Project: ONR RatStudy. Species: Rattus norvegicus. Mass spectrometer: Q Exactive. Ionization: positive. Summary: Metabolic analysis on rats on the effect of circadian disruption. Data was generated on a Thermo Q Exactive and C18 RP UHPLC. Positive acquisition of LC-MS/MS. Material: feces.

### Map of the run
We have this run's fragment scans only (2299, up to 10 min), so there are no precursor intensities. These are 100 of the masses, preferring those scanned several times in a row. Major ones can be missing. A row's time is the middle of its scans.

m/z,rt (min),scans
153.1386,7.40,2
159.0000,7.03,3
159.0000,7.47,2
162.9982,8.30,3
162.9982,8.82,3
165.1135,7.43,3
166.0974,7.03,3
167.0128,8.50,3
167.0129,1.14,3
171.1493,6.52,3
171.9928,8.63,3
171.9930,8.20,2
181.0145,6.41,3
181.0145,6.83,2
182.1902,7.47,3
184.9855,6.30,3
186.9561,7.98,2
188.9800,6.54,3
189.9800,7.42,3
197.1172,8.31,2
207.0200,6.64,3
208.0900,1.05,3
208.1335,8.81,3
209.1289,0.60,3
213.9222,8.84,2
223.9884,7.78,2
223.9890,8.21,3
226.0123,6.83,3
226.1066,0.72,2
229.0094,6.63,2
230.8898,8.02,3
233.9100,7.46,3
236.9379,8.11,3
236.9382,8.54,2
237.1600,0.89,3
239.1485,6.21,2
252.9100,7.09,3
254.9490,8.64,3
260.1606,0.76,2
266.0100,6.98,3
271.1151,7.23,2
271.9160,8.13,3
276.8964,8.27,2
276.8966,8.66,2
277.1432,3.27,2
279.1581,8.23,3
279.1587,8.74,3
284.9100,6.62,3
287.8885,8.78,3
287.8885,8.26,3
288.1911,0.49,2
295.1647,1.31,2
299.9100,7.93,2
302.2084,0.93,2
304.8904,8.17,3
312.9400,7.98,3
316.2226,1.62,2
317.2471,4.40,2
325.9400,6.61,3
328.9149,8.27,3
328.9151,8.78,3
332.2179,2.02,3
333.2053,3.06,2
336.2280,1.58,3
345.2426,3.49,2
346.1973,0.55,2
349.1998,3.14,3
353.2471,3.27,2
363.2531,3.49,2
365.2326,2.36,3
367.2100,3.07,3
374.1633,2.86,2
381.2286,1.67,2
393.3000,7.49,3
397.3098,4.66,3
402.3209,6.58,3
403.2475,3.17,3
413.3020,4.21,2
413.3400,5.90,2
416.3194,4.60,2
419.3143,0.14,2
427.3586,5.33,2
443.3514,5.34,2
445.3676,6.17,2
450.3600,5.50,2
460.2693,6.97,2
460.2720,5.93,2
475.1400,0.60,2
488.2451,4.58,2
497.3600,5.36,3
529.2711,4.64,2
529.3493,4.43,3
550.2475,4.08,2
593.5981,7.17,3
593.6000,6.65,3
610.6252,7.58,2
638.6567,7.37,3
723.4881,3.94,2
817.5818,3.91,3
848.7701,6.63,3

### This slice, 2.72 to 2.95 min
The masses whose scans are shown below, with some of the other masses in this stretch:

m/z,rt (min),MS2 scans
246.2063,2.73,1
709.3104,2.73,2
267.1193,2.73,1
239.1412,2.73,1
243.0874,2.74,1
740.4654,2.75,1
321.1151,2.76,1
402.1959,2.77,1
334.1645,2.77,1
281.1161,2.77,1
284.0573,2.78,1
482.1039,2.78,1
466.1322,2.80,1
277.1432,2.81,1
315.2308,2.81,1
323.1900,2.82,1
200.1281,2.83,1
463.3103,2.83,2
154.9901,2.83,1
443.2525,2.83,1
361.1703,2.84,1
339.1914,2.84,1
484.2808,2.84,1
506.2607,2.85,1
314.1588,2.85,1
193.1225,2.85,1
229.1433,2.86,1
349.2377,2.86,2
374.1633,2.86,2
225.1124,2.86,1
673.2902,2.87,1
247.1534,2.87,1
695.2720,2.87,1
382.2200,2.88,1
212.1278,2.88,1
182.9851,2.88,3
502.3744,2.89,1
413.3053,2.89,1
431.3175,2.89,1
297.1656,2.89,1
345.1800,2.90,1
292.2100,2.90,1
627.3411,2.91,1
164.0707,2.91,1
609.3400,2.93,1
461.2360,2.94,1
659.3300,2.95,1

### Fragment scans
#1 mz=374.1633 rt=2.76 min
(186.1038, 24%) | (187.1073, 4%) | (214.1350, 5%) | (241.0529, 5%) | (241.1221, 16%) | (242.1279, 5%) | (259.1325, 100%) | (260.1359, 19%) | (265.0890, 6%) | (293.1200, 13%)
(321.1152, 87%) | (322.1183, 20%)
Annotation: C17H28NO6S+; most likely C17H24O6S as [M+NH4]+. No structure assigned. Estimated probability 0.95.
Peak formulas, by exact mass:
321.1152 C17H21O4S+ (loss of 2 H2O + NH3)
293.1200 C16H21O3S+
265.0890 C14H17O3S+
259.1325 C16H19O3+
241.1221 C16H17O2+
241.0529 C11H13O4S+
186.1038 C13H14O+•

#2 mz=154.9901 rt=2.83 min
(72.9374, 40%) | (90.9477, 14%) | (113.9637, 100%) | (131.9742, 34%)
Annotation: Reads as inorganic or metal-containing ion. Estimated probability 0.80.

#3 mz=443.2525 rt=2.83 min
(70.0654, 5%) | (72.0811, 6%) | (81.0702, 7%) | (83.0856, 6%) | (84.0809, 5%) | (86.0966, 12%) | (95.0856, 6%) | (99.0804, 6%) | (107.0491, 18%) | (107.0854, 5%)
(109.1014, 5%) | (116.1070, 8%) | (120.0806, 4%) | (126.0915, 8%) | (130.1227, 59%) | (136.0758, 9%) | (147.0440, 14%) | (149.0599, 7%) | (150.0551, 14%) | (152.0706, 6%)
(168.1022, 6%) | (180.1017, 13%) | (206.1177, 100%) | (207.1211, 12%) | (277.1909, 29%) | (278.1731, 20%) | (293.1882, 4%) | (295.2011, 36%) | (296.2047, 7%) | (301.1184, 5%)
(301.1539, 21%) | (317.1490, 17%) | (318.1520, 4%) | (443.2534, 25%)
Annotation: C25H35N2O5+; most likely C25H34N2O5 as [M+H]+. No structure assigned. Estimated probability 0.77.
Peak formulas, by exact mass:
443.2534 C25H35N2O5+ precursor
317.1490 C17H21N2O4+
301.1539 C17H21N2O3+
301.1184 C16H17N2O4+
295.2011 C16H27N2O3+
277.1909 C16H25N2O2+
206.1177 C12H16NO2+
180.1017 C10H14NO2+
168.1022 C9H14NO2+
152.0706 C8H10NO2+
150.0551 C8H8NO2+
149.0599 C9H9O2+
147.0440 C9H7O2+
136.0758 C8H10NO+
130.1227 C7H16NO+
126.0915 C7H12NO+
120.0806 C8H10N+
116.1070 C6H14NO+
109.1014 C8H13+
107.0854 C8H11+
107.0491 C7H7O+
99.0804 C6H11O+
95.0856 C7H11+
86.0966 C5H12N+
84.0809 C5H10N+
83.0856 C6H11+
81.0702 C6H9+
72.0811 C4H10N+
70.0654 C4H8N+
Possible structures for C25H34N2O5 [M+H]+ (probability):
O=C(CCc1ccc(O)cc1)NCCCN(CCCCO)C(=O)CCc1ccc(O)cc1 (in silico), p=0.18
none of these, p=0.82

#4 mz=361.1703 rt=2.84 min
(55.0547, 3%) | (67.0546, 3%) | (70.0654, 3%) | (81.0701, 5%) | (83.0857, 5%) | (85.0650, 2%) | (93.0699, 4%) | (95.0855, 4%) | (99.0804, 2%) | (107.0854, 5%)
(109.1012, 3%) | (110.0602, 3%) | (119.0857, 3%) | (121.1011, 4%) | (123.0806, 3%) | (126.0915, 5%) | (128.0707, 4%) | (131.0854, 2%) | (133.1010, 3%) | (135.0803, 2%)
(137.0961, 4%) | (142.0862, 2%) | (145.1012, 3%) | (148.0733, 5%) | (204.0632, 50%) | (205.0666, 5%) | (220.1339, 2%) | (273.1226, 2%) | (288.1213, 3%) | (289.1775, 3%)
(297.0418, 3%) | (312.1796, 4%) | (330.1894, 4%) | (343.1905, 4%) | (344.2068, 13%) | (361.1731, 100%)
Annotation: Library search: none. Formula: undetermined. By mass alone: 145.1012 C11H13+, 133.1010 C10H13+, 121.1011 C9H13+, 119.0857 C9H11+, 110.0602 C6H8NO+, 109.1012 C8H13+, 107.0854 C8H11+, 95.0855 C7H11+, 93.0699 C7H9+, 83.0857 C6H11+, 81.0701 C6H9+, 70.0654 C4H8N+, 67.0546 C5H7+, 55.0547 C4H7+.

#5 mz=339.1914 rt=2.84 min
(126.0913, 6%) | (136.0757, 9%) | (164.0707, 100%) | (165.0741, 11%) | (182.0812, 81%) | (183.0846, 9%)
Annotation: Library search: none. Candidate ion formulas, none certain: C17H27N2O5+ 0.69. If C17H27N2O5+: fragment formulas: 182.0812 C9H12NO3+, 164.0707 C9H10NO2+, 136.0757 C8H10NO+, 126.0913 C7H12NO+.

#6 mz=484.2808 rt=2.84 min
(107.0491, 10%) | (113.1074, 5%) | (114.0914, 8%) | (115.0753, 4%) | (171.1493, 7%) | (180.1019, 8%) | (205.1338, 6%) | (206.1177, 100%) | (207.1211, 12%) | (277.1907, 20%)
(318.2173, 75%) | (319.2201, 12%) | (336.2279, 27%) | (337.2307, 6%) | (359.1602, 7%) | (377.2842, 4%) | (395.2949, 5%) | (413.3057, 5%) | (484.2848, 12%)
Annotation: [M+H]+ of C27H37N3O5; best candidate, uncertain: CC(=O)NCCCCN(CCCNC(=O)CCc1ccc(O)cc1)C(=O)CCc1ccc(O)cc1. Estimated probability 0.64.
Peak formulas, by exact mass:
484.2848 C27H38N3O5+ precursor
359.1602 C19H23N2O5+
336.2279 C18H30N3O3+
318.2173 C18H28N3O2+
277.1907 C16H25N2O2+
206.1177 C12H16NO2+
205.1338 C12H17N2O+
180.1019 C10H14NO2+
171.1493 C9H19N2O+
115.0753 C6H11O2+
114.0914 C6H12NO+
113.1074 C6H13N2+
107.0491 C7H7O+
Possible structures for C27H37N3O5 [M+H]+ (probability):
CC(=O)NCCCCN(CCCNC(=O)CCc1ccc(O)cc1)C(=O)CCc1ccc(O)cc1, p=0.64
none of these, p=0.36

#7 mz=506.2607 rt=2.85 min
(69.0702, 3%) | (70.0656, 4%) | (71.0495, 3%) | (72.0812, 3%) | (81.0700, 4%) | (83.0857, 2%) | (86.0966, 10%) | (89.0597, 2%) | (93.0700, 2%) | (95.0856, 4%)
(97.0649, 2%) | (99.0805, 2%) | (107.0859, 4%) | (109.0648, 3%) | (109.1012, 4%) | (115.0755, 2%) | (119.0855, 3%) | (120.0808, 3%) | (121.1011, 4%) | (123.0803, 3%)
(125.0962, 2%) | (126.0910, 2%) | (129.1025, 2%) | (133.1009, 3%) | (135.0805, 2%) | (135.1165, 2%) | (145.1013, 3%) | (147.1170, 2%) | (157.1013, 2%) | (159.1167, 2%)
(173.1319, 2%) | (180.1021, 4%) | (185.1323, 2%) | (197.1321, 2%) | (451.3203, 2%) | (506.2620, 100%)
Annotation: Comes out with scan 6, and together they fit one molecule, C27H37N3O5, as [M+H]+ there and [M+Na]+ here. [M+Na]+ of C27H37N3O5; best candidate, uncertain: CC(=O)NCCCCN(CCCNC(=O)CCc1ccc(O)cc1)C(=O)CCc1ccc(O)cc1. Another ion of the same compound would help confirm this. Estimated probability 0.59.
Peak formulas, by exact mass:
506.2620 C27H37N3NaO5+ precursor
197.1321 C15H17+
185.1323 C14H17+
180.1021 C10H14NO2+
173.1319 C13H17+
159.1167 C12H15+
157.1013 C12H13+
147.1170 C11H15+
145.1013 C11H13+
135.1165 C10H15+
135.0805 C9H11O+
133.1009 C10H13+
129.1025 C6H13N2O+
126.0910 C7H12NO+
125.0962 C8H13O+
123.0803 C8H11O+
121.1011 C9H13+
120.0808 C8H10N+
119.0855 C9H11+
115.0755 C6H11O2+
109.1012 C8H13+
109.0648 C7H9O+
107.0859 C8H11+
99.0805 C6H11O+
97.0649 C6H9O+
95.0856 C7H11+
93.0700 C7H9+
86.0966 C5H12N+
83.0857 C6H11+
81.0700 C6H9+
72.0812 C4H10N+
71.0495 C4H7O+
70.0656 C4H8N+
69.0702 C5H9+

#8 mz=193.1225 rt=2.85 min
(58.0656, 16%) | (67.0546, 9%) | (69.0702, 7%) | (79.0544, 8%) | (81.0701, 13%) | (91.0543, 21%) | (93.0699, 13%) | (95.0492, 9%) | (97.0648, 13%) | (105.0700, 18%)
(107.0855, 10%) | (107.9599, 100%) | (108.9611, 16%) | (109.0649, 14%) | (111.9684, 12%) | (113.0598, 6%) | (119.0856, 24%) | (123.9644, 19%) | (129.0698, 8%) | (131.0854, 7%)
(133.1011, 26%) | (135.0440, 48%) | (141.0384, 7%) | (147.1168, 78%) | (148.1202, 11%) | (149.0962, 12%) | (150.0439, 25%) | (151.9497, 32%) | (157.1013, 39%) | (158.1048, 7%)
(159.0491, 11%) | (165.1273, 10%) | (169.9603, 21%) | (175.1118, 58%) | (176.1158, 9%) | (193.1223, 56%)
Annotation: Composition C12H17O2+; not identified further. Possibly formed in the source. Estimated probability 1.00.
Peak formulas, by exact mass:
193.1223 C12H17O2+ precursor
175.1118 C12H15O+ (loss of H2O)
165.1273 C11H17O+ (loss of CO)
157.1013 C12H13+ (loss of 2 H2O)
149.0962 C10H13O+ (loss of C2H4O)
147.1168 C11H15+ (loss of CH2O2)
135.0440 C8H7O2+ (loss of C4H10)
133.1011 C10H13+ (loss of C2H4O2)
131.0854 C10H11+ (loss of C2H6O2)
129.0698 C10H9+
119.0856 C9H11+ (loss of C3H6O2)
113.0598 C6H9O2+ (loss of C6H8)
109.0649 C7H9O+ (loss of C5H8O)
107.0855 C8H11+ (loss of C4H6O2)
105.0700 C8H9+ (loss of C4H8O2)
97.0648 C6H9O+ (loss of C6H8O)
95.0492 C6H7O+ (loss of C6H10O)
93.0699 C7H9+
91.0543 C7H7+
81.0701 C6H9+
79.0544 C6H7+
69.0702 C5H9+
67.0546 C5H7+

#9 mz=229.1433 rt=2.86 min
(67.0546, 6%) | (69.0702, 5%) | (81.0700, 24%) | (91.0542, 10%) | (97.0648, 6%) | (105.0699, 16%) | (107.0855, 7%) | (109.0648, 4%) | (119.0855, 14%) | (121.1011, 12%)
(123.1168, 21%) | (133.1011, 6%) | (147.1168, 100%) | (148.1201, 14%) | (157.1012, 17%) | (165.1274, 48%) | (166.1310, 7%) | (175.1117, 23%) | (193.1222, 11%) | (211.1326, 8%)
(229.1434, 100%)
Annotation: [M+H]+ of C12H20O4. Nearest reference: FA 12:2;O2; the fit is partial. The places of the oxygens and of any double bond are not determined.
Peak formulas, by exact mass:
229.1434 C12H21O4+ precursor
193.1222 C12H17O2+ (loss of 2 H2O)
175.1117 C12H15O+ (loss of 3 H2O)
165.1274 C11H17O+ (loss of CH2O2 + H2O)
157.1012 C12H13+
147.1168 C11H15+
133.1011 C10H13+
123.1168 C9H15+
121.1011 C9H13+
119.0855 C9H11+
109.0648 C7H9O+
107.0855 C8H11+
105.0699 C8H9+
97.0648 C6H9O+
91.0542 C7H7+
81.0700 C6H9+
69.0702 C5H9+
67.0546 C5H7+

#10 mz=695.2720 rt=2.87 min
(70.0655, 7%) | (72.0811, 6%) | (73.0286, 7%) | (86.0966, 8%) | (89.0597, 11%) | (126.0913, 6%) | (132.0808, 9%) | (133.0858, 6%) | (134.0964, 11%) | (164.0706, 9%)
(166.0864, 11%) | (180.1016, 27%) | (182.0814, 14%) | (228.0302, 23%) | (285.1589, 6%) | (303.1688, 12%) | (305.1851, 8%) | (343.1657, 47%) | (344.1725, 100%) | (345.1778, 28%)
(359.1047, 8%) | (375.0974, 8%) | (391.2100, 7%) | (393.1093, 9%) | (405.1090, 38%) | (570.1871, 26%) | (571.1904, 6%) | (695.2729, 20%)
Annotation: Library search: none. Formula: undetermined. By mass alone: 134.0964 C9H12N+, 132.0808 C9H10N+, 89.0597 C4H9O2+, 86.0966 C5H12N+, 73.0286 C3H5O2+, 72.0811 C4H10N+, 70.0655 C4H8N+.

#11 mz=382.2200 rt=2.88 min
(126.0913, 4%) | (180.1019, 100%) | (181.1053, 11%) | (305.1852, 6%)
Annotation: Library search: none. Candidate ion formulas, none certain: C20H32NO6+ 0.27; C18H33NNaO6+ 0.09.

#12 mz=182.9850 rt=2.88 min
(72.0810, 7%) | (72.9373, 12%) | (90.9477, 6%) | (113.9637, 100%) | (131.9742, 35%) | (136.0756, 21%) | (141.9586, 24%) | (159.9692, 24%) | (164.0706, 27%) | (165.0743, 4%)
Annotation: Reads as inorganic or metal-containing ion. Estimated probability 0.80.

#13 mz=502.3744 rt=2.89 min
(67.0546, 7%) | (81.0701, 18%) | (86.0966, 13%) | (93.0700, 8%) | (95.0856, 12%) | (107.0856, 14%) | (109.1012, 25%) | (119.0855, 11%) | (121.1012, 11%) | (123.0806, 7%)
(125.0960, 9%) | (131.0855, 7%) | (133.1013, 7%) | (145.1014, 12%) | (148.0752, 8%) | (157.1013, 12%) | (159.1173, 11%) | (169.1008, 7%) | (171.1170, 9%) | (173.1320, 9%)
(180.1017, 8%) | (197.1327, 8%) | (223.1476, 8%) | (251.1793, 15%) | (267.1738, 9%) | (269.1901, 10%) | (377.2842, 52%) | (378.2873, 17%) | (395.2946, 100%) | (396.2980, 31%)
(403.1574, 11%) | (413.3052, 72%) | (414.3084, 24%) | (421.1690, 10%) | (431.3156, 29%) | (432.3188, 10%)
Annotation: C27H52NO7+; most likely C27H48O7 as [M+NH4]+. No structure assigned.

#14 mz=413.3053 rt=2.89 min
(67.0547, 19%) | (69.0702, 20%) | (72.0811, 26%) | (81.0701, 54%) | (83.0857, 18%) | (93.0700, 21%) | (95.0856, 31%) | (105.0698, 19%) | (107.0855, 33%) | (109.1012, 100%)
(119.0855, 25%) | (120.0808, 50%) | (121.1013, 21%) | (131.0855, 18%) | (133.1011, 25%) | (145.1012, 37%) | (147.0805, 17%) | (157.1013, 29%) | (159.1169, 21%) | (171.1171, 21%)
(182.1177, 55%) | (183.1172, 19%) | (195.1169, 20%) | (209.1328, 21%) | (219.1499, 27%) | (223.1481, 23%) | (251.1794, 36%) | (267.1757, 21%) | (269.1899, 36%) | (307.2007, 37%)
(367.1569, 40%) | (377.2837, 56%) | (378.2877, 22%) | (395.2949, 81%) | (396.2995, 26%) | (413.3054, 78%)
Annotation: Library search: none. Formula: undetermined. Neutral losses: H2O to 395.2949, 2 H2O to 377.2837. By mass alone: 171.1171 C13H15+, 159.1169 C12H15+, 157.1013 C12H13+, 145.1012 C11H13+, 133.1011 C10H13+, 131.0855 C10H11+, 121.1013 C9H13+, 120.0808 C8H10N+, 119.0855 C9H11+, 109.1012 C8H13+, 107.0855 C8H11+, 105.0698 C8H9+, 95.0856 C7H11+, 93.0700 C7H9+, 83.0857 C6H11+, 81.0701 C6H9+, 72.0811 C4H10N+, 69.0702 C5H9+, 67.0547 C5H7+. Often a marker: 120.0808 (phenylalanine immonium); isomers are possible.

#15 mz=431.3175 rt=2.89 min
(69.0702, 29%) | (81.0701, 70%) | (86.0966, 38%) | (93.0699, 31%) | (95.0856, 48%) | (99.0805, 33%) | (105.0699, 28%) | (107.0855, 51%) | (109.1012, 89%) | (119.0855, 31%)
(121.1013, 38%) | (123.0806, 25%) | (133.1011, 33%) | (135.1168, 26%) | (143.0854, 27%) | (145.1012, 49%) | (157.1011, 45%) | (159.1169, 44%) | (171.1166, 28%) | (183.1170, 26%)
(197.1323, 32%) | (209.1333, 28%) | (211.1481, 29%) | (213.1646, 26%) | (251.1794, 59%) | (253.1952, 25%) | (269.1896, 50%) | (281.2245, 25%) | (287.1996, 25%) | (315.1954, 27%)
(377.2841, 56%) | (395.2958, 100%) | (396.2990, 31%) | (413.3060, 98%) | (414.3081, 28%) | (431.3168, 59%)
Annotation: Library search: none. Formula: undetermined. Neutral losses: H2O to 413.3060, 2 H2O to 395.2958, 3 H2O to 377.2841. By mass alone: 171.1166 C13H15+, 159.1169 C12H15+, 157.1011 C12H13+, 145.1012 C11H13+, 143.0854 C11H11+, 135.1168 C10H15+, 133.1011 C10H13+, 123.0806 C8H11O+, 121.1013 C9H13+, 119.0855 C9H11+, 109.1012 C8H13+, 107.0855 C8H11+, 105.0699 C8H9+, 95.0856 C7H11+, 93.0699 C7H9+, 86.0966 C5H12N+, 81.0701 C6H9+, 69.0702 C5H9+. Often a marker: 86.0966 (leucine or isoleucine immonium); isomers are possible.

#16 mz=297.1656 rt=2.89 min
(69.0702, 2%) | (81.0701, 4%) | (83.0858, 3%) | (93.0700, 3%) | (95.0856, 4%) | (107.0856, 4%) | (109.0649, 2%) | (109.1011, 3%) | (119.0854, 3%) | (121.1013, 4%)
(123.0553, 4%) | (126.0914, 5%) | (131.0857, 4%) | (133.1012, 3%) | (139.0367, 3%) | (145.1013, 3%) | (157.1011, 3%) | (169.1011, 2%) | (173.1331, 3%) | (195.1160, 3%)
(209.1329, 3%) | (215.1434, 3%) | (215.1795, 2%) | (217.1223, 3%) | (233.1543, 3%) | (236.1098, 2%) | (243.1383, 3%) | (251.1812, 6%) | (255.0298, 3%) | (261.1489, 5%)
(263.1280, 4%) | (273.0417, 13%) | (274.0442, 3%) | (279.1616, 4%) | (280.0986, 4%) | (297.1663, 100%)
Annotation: Best ion formula, uncertain: C14H26NaO5+. Another ion of the same compound would help confirm this.

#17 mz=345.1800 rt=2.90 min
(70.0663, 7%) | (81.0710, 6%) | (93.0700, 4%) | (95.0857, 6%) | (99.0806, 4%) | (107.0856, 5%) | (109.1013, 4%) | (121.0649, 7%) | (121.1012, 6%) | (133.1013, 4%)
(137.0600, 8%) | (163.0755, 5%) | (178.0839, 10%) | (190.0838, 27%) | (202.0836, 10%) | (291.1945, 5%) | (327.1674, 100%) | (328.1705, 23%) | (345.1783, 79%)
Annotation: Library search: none. Formula: undetermined. By mass alone: 121.1012 C9H13+, 107.0856 C8H11+, 95.0857 C7H11+.

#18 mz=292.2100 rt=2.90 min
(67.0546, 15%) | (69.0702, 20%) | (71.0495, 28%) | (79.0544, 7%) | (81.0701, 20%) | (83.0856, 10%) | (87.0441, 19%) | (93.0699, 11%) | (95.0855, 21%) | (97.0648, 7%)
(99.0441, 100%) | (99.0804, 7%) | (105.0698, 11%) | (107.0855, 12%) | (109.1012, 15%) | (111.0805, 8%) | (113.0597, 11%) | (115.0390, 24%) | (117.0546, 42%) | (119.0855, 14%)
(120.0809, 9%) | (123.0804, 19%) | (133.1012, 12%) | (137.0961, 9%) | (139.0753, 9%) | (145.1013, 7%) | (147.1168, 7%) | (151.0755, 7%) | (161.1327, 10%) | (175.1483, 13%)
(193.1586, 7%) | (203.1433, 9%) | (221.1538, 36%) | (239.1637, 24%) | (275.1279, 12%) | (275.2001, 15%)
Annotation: Tentatively the lipid FA 14:1;O3 (C14H26O5, [M+NH4]+). Estimated probability 0.71.
Peak formulas, by exact mass:
239.1637 C14H23O3+ (loss of 2 H2O + NH3)
221.1538 C14H21O2+
203.1433 C14H19O+
193.1586 C13H21O+
175.1483 C13H19+
161.1327 C12H17+
151.0755 C9H11O2+
147.1168 C11H15+
145.1013 C11H13+
139.0753 C8H11O2+
137.0961 C9H13O+
133.1012 C10H13+
123.0804 C8H11O+
119.0855 C9H11+
117.0546 C5H9O3+
115.0390 C5H7O3+
113.0597 C6H9O2+
111.0805 C7H11O+
109.1012 C8H13+
107.0855 C8H11+
105.0698 C8H9+
99.0804 C6H11O+
99.0441 C5H7O2+
97.0648 C6H9O+
95.0855 C7H11+
93.0699 C7H9+
87.0441 C4H7O2+
83.0856 C6H11+
81.0701 C6H9+
79.0544 C6H7+
71.0495 C4H7O+
69.0702 C5H9+
67.0546 C5H7+

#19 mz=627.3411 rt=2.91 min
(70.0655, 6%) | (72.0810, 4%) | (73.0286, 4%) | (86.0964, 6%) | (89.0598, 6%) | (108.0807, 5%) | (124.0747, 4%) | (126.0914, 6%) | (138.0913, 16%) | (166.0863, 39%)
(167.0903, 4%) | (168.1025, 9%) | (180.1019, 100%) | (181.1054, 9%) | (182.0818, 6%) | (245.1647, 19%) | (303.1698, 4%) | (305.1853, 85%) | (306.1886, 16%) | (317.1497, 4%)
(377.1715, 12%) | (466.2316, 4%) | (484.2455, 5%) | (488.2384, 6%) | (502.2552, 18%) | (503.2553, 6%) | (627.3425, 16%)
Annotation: C33H47N4O8+; most likely C33H46N4O8 as [M+H]+. No structure assigned. Estimated probability 0.87. Class: Tetrapyrroles and derivatives. This scan alone may not settle the call.
Peak formulas, by exact mass:
627.3425 C33H47N4O8+ precursor
503.2553 C30H35N2O5+
502.2552 C26H36N3O7+
488.2384 C25H34N3O7+
377.1715 C19H25N2O6+
317.1497 C17H21N2O4+
305.1853 C17H25N2O3+
303.1698 C17H23N2O3+
245.1647 C15H21N2O+
182.0818 C9H12NO3+
180.1019 C10H14NO2+
168.1025 C9H14NO2+
166.0863 C9H12NO2+
138.0913 C8H12NO+
126.0914 C7H12NO+
108.0807 C7H10N+
86.0964 C5H12N+
73.0286 C3H5O2+
72.0810 C4H10N+
70.0655 C4H8N+

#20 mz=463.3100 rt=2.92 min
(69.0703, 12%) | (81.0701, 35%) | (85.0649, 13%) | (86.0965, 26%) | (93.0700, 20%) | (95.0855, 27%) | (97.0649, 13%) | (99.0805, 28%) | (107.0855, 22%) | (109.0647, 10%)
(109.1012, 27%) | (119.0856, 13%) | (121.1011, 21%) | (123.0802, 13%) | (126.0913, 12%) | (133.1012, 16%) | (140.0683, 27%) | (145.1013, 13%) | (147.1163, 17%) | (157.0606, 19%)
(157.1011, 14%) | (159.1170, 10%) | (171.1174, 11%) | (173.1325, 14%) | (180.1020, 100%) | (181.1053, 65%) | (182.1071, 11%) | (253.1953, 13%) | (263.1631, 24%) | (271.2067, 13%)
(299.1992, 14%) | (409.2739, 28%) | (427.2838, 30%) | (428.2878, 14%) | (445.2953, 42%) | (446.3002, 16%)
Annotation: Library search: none. Formula: undetermined. By mass alone: 173.1325 C13H17+, 171.1174 C13H15+, 159.1170 C12H15+, 157.1011 C12H13+, 157.0606 C6H9N2O3+, 147.1163 C11H15+, 145.1013 C11H13+, 133.1012 C10H13+, 121.1011 C9H13+, 119.0856 C9H11+, 109.1012 C8H13+, 107.0855 C8H11+, 95.0855 C7H11+, 93.0700 C7H9+, 86.0965 C5H12N+, 81.0701 C6H9+, 69.0703 C5H9+. Often a marker: 86.0965 (leucine or isoleucine immonium); isomers are possible.

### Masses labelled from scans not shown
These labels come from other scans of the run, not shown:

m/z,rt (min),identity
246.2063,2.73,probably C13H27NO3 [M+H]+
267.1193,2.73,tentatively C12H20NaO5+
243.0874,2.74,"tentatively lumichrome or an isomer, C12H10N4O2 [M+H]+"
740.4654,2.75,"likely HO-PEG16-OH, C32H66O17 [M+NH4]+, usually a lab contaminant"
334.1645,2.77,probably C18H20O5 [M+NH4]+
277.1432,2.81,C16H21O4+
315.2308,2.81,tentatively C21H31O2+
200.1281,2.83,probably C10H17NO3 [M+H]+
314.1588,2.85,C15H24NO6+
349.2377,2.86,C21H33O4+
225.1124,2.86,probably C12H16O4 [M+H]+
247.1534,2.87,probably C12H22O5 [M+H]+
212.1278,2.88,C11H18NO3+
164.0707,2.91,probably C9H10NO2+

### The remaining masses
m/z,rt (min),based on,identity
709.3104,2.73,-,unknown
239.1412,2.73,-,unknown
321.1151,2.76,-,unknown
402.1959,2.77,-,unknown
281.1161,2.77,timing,probably [M+H-2H2O]+ of the molecule that gives 334.1645 (C18H20O5)
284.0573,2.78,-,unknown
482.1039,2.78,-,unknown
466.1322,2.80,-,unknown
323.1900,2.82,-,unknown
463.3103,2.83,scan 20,unknown
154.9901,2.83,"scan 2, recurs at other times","probably an inorganic or metal-containing ion (perhaps background, or a peak's tail)"
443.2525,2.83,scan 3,probably C25H34N2O5 [M+H]+
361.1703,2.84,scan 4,unknown
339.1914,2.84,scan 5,unknown
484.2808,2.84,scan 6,"tentatively CC(=O)NCCCCN(CCCNC(=O)CCc1ccc(O)cc1)C(=O)CCc1ccc(O)cc1, C27H37N3O5 [M+H]+"
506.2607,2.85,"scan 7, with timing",probably [M+Na]+ of the molecule that gives 484.2808 (C27H37N3O5)
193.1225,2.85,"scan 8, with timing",probably [M+H-2H2O]+ of the molecule that gives 229.1433 (tentatively FA 12:2;O2 or an isomer)
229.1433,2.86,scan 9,"tentatively FA 12:2;O2 or an isomer, C12H20O4 [M+H]+"
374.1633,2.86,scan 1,probably C17H24O6S [M+NH4]+
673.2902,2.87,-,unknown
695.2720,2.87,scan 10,unknown
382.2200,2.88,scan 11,unknown
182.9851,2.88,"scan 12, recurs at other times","probably an inorganic or metal-containing ion (perhaps background, or a peak's tail)"
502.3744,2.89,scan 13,probably C27H48O7 [M+NH4]+
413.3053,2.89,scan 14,unknown
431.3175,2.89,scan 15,unknown
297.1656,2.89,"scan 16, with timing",probably [M+Na]+ of the molecule that gives 292.2100 (tentatively FA 14:1;O3)
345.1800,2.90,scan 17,unknown
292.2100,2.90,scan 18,"tentatively FA 14:1;O3, C14H26O5 [M+NH4]+"
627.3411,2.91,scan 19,probably C33H46N4O8 [M+H]+
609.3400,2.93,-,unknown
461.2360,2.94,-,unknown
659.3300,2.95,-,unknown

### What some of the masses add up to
- At 2.77 min, 2 masses probably come from one molecule, C18H20O5: 334.1645 [M+NH4]+ and 281.1161 [M+H-2H2O]+.
- At 2.84 min, 2 masses probably come from one molecule, tentatively CC(=O)NCCCCN(CCCNC(=O)CCc1ccc(O)cc1)C(=O)CCc1ccc(O)cc1 (C27H37N3O5): 484.2808 [M+H]+ and 506.2607 [M+Na]+.
- At 2.86 min, 2 masses probably come from one molecule, tentatively FA 12:2;O2 or an isomer (C12H20O4): 229.1433 [M+H]+ and 193.1225 [M+H-2H2O]+.
- At 2.90 min, 2 masses probably come from one molecule, tentatively FA 14:1;O3 (C14H26O5): 292.2100 [M+NH4]+ and 297.1656 [M+Na]+.